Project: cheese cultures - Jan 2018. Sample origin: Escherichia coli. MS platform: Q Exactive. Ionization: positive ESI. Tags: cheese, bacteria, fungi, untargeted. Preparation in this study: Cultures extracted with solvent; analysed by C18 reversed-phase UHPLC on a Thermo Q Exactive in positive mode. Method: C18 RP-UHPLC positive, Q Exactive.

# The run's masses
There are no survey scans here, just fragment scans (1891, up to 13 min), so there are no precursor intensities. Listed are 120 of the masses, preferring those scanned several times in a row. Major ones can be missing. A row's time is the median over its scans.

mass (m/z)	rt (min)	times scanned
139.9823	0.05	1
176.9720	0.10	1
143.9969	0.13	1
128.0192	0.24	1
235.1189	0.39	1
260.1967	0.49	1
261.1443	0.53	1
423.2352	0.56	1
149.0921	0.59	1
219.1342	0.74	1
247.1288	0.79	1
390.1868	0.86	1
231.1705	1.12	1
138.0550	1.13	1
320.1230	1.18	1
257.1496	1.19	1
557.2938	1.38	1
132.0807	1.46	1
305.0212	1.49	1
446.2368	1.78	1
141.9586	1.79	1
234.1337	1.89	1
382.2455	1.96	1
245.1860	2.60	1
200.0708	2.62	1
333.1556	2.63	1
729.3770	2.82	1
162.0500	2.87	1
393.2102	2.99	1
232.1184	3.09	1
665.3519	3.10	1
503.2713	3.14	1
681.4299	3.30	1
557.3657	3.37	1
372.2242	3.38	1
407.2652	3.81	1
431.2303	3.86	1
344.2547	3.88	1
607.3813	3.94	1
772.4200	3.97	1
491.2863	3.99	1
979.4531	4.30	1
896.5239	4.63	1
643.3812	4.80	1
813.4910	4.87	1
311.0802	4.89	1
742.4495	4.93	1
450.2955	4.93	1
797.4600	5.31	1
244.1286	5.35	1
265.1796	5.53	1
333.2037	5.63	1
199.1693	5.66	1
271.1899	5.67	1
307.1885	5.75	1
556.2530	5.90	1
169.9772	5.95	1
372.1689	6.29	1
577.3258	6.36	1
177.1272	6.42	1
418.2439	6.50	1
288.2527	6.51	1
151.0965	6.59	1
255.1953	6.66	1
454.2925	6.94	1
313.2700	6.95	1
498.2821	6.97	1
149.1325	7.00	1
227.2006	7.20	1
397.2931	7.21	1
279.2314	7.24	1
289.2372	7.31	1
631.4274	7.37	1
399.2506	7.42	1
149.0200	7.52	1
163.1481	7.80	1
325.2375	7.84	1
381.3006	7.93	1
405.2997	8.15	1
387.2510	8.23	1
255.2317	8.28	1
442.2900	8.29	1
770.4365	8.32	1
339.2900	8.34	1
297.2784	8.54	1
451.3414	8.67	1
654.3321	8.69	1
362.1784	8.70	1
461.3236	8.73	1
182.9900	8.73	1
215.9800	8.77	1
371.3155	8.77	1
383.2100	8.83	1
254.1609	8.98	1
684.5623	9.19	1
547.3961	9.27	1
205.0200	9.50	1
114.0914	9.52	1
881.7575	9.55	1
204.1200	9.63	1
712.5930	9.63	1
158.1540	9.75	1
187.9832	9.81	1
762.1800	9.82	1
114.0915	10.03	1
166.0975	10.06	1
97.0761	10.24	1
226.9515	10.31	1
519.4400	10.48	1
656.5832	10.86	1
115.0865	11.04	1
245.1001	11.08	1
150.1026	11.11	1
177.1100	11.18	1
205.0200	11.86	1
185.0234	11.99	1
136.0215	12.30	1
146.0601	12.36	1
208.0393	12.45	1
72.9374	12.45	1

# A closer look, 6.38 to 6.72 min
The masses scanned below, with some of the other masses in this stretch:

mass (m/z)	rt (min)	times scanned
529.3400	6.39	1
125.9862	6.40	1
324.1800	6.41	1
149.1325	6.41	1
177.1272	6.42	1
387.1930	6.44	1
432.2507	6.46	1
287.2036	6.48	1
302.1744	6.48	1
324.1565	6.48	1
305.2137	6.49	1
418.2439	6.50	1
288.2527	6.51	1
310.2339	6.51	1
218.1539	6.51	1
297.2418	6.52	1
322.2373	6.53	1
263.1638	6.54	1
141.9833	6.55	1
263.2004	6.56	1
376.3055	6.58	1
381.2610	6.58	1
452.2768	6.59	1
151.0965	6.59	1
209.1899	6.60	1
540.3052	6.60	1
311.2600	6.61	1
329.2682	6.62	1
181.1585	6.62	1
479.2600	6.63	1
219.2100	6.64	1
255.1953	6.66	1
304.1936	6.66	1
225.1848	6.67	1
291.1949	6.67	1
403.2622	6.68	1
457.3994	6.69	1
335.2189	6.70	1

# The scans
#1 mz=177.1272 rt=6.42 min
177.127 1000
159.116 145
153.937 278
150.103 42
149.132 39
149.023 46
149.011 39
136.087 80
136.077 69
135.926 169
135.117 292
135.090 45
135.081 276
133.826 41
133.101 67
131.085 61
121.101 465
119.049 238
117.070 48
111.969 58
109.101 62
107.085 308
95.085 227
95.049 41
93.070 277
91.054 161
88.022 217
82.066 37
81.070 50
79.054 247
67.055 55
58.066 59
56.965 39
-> Composition C12H17O+; not identified further.
Peak formulas, by exact mass:
  177.127 C12H17O+ (precursor)
  159.116 C12H15+
  149.132 C11H17+
  135.117 C10H15+
  135.081 C9H11O+
  133.101 C10H13+
  131.085 C10H11+
  121.101 C9H13+
  119.049 C8H7O+
  117.070 C9H9+
  109.101 C8H13+
  107.085 C8H11+
  95.085 C7H11+
  95.049 C6H7O+
  93.070 C7H9+
  91.054 C7H7+
  81.070 C6H9+
  79.054 C6H7+
  67.055 C5H7+

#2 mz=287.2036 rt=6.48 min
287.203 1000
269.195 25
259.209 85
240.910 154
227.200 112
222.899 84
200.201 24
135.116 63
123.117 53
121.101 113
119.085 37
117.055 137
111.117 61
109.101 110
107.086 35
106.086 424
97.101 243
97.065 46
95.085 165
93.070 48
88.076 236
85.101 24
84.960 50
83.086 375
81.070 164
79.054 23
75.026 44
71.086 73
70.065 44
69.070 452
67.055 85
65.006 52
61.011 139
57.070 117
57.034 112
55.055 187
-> Composition C16H31O2S+; not identified further. This ion alone may not settle the call.
Peak formulas, by exact mass:
  287.203 C16H31O2S+ (precursor)
  259.209 C15H31OS+
  227.200 C14H27O2+
  135.116 C10H15+
  123.117 C9H15+
  121.101 C9H13+
  119.085 C9H11+
  111.117 C8H15+
  109.101 C8H13+
  107.086 C8H11+
  97.101 C7H13+
  97.065 C6H9O+
  95.085 C7H11+
  93.070 C7H9+
  85.101 C6H13+
  83.086 C6H11+
  81.070 C6H9+
  79.054 C6H7+
  75.026 C3H7S+
  71.086 C5H11+
  69.070 C5H9+
  67.055 C5H7+
  65.006 CH5OS+
  61.011 C2H5S+
  57.070 C4H9+
  57.034 C3H5O+
  55.055 C4H7+

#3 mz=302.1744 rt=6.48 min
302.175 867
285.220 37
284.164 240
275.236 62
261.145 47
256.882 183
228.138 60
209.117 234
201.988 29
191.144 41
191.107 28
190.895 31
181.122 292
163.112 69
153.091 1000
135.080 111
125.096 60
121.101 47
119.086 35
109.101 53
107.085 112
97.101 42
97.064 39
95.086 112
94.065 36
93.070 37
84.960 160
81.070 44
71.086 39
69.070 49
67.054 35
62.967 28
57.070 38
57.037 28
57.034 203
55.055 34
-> Best formula C18H23NO3 as [M+H]+; not identified further.
Peak formulas, by exact mass:
  302.175 C18H24NO3+ (precursor)
  284.164 C18H22NO2+
  228.138 C15H18NO+
  209.117 C12H17O3+
  191.144 C13H19O+
  181.122 C11H17O2+
  163.112 C11H15O+
  153.091 C9H13O2+
  135.080 C9H11O+
  125.096 C8H13O+
  121.101 C9H13+
  109.101 C8H13+
  107.085 C8H11+
  97.101 C7H13+
  95.086 C7H11+
  81.070 C6H9+
  69.070 C5H9+
  57.034 C3H5O+

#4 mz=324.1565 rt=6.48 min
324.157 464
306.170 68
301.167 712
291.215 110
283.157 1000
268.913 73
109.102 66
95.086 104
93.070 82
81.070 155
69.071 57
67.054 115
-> Comes out with scan 3, and together they fit one molecule, C18H23NO3, as [M+H]+ there and [M+Na]+ here. Without that clue: Small ions: 95.086 C7H11+, 93.070 C7H9+, 81.070 C6H9+, 67.054 C5H7+. No confident formula. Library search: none.

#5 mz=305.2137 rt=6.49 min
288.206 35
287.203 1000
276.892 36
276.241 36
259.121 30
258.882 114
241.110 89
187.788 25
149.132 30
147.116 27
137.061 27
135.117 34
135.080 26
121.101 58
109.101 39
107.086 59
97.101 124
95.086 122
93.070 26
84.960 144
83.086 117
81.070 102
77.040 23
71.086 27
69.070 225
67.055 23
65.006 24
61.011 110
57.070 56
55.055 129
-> Ion C16H33O3S+, likely [M+H]+ of C16H32O3S; structure open.
Peak formulas, by exact mass:
  287.203 C16H31O2S+
  121.101 C9H13+
  107.086 C8H11+
  97.101 C7H13+
  95.086 C7H11+
  83.086 C6H11+
  81.070 C6H9+
  69.070 C5H9+
  61.011 C2H5S+
  57.070 C4H9+
  55.055 C4H7+

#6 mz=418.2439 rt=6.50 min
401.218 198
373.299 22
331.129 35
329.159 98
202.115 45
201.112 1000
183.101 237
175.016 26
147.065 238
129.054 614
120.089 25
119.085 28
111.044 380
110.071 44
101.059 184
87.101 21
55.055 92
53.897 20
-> Level 3: C20H32O8 | [M+NH4]+ | (AA-BD)2 cylic or isomer | O=C1CCCCC(=O)OCCCCOC(=O)CCCCC(=O)OCCCCO1.
Peak formulas, by exact mass:
  401.218 C20H33O8+
  201.112 C10H17O4+
  183.101 C10H15O3+
  147.065 C6H11O4+
  129.054 C6H9O3+
  111.044 C6H7O2+
  101.059 C5H9O2+
  55.055 C4H7+

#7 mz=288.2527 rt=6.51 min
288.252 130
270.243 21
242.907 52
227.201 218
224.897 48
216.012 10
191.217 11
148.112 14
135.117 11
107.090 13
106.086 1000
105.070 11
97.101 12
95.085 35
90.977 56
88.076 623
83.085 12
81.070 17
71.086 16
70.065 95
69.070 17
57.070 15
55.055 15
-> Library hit: Lauryl diethanolamide; C16H33NO3; [M+H]+; CCCCCCCCCCCC(=O)N(CCO)CCO. The spectrum does not place double bonds or branches. Compound class: Lipids and lipid-like molecules / Fatty Acyls.
Peak formulas, by exact mass:
  288.252 C16H34NO3+ (precursor)
  270.243 C16H32NO2+
  227.201 C14H27O2+
  106.086 C4H12NO2+
  95.085 C7H11+
  88.076 C4H10NO+
  83.085 C6H11+
  81.070 C6H9+
  71.086 C5H11+
  70.065 C4H8N+
  57.070 C4H9+

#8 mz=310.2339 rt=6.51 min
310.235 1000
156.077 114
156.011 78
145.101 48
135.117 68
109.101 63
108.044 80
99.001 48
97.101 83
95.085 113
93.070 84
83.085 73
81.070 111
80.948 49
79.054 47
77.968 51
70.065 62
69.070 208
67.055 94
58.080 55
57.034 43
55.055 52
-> Comes out with scan 7, and the two masses fit one molecule, C16H33NO3, as [M+H]+ there and [M+Na]+ here. Likely Lauryl diethanolamide, CCCCCCCCCCCC(=O)N(CCO)CCO or a close isomer (C16H33NO3, [M+Na]+). Likely class: Fatty Acyls. This ion alone may not settle the call.
Peak formulas, by exact mass:
  310.235 C16H33NNaO3+ (precursor)
  145.101 C11H13+
  135.117 C10H15+
  109.101 C8H13+
  97.101 C7H13+
  95.085 C7H11+
  93.070 C7H9+
  83.085 C6H11+
  81.070 C6H9+
  79.054 C6H7+
  70.065 C4H8N+
  69.070 C5H9+
  67.055 C5H7+
  57.034 C3H5O+
  55.055 C4H7+

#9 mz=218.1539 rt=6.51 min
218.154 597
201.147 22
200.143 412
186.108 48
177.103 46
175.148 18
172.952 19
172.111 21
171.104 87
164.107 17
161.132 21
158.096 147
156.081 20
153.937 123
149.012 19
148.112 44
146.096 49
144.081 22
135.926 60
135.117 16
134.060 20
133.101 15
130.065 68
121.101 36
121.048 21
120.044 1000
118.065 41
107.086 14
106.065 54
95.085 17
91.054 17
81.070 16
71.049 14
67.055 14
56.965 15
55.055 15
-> Ion C14H20NO+, likely [M+H]+ of C14H19NO; structure open.
Peak formulas, by exact mass:
  218.154 C14H20NO+ (precursor)
  200.143 C14H18N+
  158.096 C11H12N+
  148.112 C10H14N+
  146.096 C10H12N+
  130.065 C9H8N+
  120.044 C7H6NO+
  118.065 C8H8N+
  106.065 C7H8N+

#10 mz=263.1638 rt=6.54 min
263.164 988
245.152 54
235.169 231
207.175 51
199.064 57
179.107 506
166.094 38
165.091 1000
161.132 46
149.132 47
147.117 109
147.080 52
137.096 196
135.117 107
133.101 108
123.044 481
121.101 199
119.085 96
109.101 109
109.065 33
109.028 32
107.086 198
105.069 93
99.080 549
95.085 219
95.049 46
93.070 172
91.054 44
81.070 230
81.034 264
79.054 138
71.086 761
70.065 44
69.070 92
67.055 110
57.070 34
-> Composition C16H23O3+; not identified further.
Peak formulas, by exact mass:
  263.164 C16H23O3+ (precursor)
  235.169 C15H23O2+
  207.175 C14H23O+
  179.107 C11H15O2+
  165.091 C10H13O2+
  161.132 C12H17+
  149.132 C11H17+
  147.117 C11H15+
  147.080 C10H11O+
  137.096 C9H13O+
  135.117 C10H15+
  133.101 C10H13+
  123.044 C7H7O2+
  121.101 C9H13+
  119.085 C9H11+
  109.101 C8H13+
  107.086 C8H11+
  105.069 C8H9+
  99.080 C6H11O+
  95.085 C7H11+
  95.049 C6H7O+
  93.070 C7H9+
  91.054 C7H7+
  81.070 C6H9+
  81.034 C5H5O+
  79.054 C6H7+
  71.086 C5H11+
  69.070 C5H9+
  67.055 C5H7+

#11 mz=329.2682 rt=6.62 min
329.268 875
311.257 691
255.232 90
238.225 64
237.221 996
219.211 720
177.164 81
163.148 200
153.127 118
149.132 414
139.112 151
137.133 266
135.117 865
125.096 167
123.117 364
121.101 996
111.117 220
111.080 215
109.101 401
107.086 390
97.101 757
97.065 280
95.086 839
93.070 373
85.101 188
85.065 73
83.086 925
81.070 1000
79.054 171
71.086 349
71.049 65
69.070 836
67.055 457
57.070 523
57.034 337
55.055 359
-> [M+H]+ of MG 16:1, C19H36O4.
Peak formulas, by exact mass:
  329.268 C19H37O4+ (precursor)
  311.257 C19H35O3+
  255.232 C16H31O2+
  237.221 C16H29O+
  219.211 C16H27+
  177.164 C13H21+
  163.148 C12H19+
  153.127 C10H17O+
  149.132 C11H17+
  139.112 C9H15O+
  137.133 C10H17+
  135.117 C10H15+
  125.096 C8H13O+
  123.117 C9H15+
  121.101 C9H13+
  111.117 C8H15+
  111.080 C7H11O+
  109.101 C8H13+
  107.086 C8H11+
  97.101 C7H13+
  97.065 C6H9O+
  95.086 C7H11+
  93.070 C7H9+
  85.101 C6H13+
  85.065 C5H9O+
  83.086 C6H11+
  81.070 C6H9+
  79.054 C6H7+
  71.086 C5H11+
  71.049 C4H7O+
  69.070 C5H9+
  67.055 C5H7+
  57.070 C4H9+
  57.034 C3H5O+
  55.055 C4H7+

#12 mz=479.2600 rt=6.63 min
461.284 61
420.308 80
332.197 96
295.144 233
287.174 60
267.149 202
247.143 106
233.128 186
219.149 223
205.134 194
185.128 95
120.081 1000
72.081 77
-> Small ions: 120.081 C8H10N+, 72.081 C4H10N+. Possible markers: 120.081 (phenylalanine immonium). No confident formula. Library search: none.

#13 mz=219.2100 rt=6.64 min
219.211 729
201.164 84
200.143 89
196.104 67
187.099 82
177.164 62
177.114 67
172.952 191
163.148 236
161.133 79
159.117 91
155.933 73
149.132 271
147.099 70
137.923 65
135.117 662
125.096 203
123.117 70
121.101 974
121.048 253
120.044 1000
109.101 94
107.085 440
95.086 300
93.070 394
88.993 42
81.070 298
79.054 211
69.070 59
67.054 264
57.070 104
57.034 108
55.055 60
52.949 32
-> Composition C16H27+; not identified further.
Peak formulas, by exact mass:
  219.211 C16H27+ (precursor)
  177.164 C13H21+
  163.148 C12H19+
  161.133 C12H17+
  149.132 C11H17+
  135.117 C10H15+
  123.117 C9H15+
  121.101 C9H13+
  109.101 C8H13+
  107.085 C8H11+
  95.086 C7H11+
  93.070 C7H9+
  81.070 C6H9+
  79.054 C6H7+
  69.070 C5H9+
  67.054 C5H7+
  57.070 C4H9+
  55.055 C4H7+

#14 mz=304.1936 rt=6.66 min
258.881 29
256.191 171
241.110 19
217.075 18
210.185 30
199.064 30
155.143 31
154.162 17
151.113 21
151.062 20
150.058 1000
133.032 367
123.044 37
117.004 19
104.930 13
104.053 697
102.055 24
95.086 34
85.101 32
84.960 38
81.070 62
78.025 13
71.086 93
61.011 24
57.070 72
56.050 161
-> [M+H]+ of C15H29NO3S; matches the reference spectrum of CCCCCCCCCC(=O)NC(CCSC)C(=O)O.
Peak formulas, by exact mass:
  256.191 C14H26NO3+
  210.185 C13H24NO+
  155.143 C10H19O+ (piece *C(=O)CCCCCCCCC)
  150.058 C5H12NO2S+ (piece *NC(CCSC)C(=O)O)
  133.032 C5H9O2S+ (piece *C(CCSC)C(=O)O)
  104.053 C4H10NS+
  102.055 C4H8NO2+
  95.086 C7H11+
  85.101 C6H13+ (piece *CCCCCC)
  81.070 C6H9+
  71.086 C5H11+ (piece *CCCCC)
  61.011 C2H5S+
  57.070 C4H9+ (piece *CCCC)
  56.050 C3H6N+

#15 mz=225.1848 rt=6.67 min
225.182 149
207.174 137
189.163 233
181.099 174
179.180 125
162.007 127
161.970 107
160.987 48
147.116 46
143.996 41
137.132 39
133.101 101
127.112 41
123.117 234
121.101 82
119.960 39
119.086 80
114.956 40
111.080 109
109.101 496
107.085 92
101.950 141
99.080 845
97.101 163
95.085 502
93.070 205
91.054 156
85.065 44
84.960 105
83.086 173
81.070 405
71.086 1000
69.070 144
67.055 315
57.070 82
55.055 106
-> Composition C14H25O2+; not identified further.
Peak formulas, by exact mass:
  207.174 C14H23O+
  189.163 C14H21+
  179.180 C13H23+
  147.116 C11H15+
  127.112 C8H15O+
  123.117 C9H15+
  121.101 C9H13+
  119.086 C9H11+
  111.080 C7H11O+
  109.101 C8H13+
  107.085 C8H11+
  99.080 C6H11O+
  97.101 C7H13+
  95.085 C7H11+
  93.070 C7H9+
  91.054 C7H7+
  85.065 C5H9O+
  83.086 C6H11+
  81.070 C6H9+
  71.086 C5H11+
  69.070 C5H9+
  67.055 C5H7+
  57.070 C4H9+
  55.055 C4H7+

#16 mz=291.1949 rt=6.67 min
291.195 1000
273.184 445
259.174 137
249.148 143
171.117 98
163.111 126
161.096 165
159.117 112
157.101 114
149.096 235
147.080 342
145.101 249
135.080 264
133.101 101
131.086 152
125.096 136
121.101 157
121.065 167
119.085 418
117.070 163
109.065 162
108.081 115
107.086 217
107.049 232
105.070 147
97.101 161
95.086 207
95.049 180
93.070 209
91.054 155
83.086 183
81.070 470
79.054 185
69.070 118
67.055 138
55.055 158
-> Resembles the [M+H-H2O]+ spectrum of FA 18:3;O2 (m/z 293.2111); the precursor differs by -H2. Ion formula C18H27O3+. Treat the relationship as a lead only.
Peak formulas, by exact mass:
  291.195 C18H27O3+ (precursor)
  273.184 C18H25O2+
  163.111 C11H15O+
  161.096 C11H13O+
  159.117 C12H15+
  157.101 C12H13+
  149.096 C10H13O+
  147.080 C10H11O+
  145.101 C11H13+
  135.080 C9H11O+
  133.101 C10H13+
  131.086 C10H11+
  125.096 C8H13O+
  121.101 C9H13+
  121.065 C8H9O+
  119.085 C9H11+
  117.070 C9H9+
  109.065 C7H9O+
  107.086 C8H11+
  107.049 C7H7O+
  105.070 C8H9+
  97.101 C7H13+
  95.086 C7H11+
  95.049 C6H7O+
  93.070 C7H9+
  91.054 C7H7+
  83.086 C6H11+
  81.070 C6H9+
  79.054 C6H7+
  69.070 C5H9+
  67.055 C5H7+
  55.055 C4H7+

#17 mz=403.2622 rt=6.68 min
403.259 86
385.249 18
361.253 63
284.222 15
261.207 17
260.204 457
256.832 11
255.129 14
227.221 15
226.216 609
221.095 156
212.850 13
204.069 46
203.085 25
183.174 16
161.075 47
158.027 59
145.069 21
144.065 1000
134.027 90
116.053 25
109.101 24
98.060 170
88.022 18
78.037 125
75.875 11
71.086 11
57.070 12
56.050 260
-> Formula C20H38N2O4S ([M+H]+), rings plus double bonds: 3. No structure assigned.
Peak formulas, by exact mass:
  403.259 C20H39N2O4S+ (precursor)
  361.253 C18H37N2O3S+
  260.204 C14H30NOS+
  226.216 C14H28NO+
  204.069 C8H14NO3S+
  161.075 C6H13N2OS+
  158.027 C6H8NO2S+
  144.065 C6H10NO3+
  134.027 C4H8NO2S+
  98.060 C5H8NO+
  78.037 C2H8NS+
  56.050 C3H6N+

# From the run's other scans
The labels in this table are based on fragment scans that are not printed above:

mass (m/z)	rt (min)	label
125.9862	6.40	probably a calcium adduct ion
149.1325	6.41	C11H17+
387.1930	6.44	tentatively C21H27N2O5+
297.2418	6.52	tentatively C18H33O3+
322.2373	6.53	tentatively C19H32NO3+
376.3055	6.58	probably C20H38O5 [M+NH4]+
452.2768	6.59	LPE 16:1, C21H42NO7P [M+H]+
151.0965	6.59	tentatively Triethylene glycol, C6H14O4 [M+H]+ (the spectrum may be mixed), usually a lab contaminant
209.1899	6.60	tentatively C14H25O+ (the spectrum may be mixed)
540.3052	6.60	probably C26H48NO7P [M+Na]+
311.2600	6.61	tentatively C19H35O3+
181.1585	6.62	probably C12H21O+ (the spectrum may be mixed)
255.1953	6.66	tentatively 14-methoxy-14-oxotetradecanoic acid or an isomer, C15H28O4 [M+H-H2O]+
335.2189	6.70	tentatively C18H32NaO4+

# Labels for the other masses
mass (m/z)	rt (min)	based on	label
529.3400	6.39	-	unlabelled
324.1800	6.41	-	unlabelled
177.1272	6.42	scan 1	C12H17O+
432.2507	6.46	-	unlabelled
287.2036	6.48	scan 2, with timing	probably [M+H-H2O]+ of the molecule that gives 305.2137 (C16H32O3S)
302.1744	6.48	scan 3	probably C18H23NO3 [M+H]+
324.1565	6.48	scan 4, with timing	probably [M+Na]+ of the molecule that gives 302.1744 (C18H23NO3)
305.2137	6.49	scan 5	probably C16H32O3S [M+H]+
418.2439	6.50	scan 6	tentatively (AA-BD)2 cylic or an isomer, C20H32O8 [M+NH4]+, usually a lab contaminant
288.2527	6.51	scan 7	putatively Lauryl diethanolamide or an isomer, C16H33NO3 [M+H]+, usually a lab contaminant
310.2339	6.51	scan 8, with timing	probably [M+Na]+ of the molecule that gives 288.2527 (putatively Lauryl diethanolamide or an isomer), usually a lab contaminant
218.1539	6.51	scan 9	probably C14H19NO [M+H]+
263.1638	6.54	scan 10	C16H23O3+
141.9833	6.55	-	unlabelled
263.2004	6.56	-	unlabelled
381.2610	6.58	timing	probably [M+Na]+ of the molecule that gives 376.3055 (C20H38O5)
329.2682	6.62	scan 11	MG 16:1, C19H36O4 [M+H]+
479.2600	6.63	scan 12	unlabelled
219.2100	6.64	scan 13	C16H27+
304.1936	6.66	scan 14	putatively CCCCCCCCCC(=O)NC(CCSC)C(=O)O, C15H29NO3S [M+H]+
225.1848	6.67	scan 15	C14H25O2+
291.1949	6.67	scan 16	C18H27O3+
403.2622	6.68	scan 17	probably C20H38N2O4S [M+H]+
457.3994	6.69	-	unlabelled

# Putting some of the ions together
- At 6.48 min, 2 masses probably come from one molecule, C18H23NO3: 302.1744 [M+H]+ and 324.1565 [M+Na]+.
- At 6.49 min, 2 masses probably come from one molecule, C16H32O3S: 305.2137 [M+H]+ and 287.2036 [M+H-H2O]+.
- At 6.51 min, 2 masses probably come from one molecule, putatively Lauryl diethanolamide or an isomer (C16H33NO3), usually a lab contaminant: 288.2527 [M+H]+ and 310.2339 [M+Na]+.
- At 6.58 min, 2 masses probably come from one molecule, C20H38O5: 376.3055 [M+NH4]+ and 381.2610 [M+Na]+.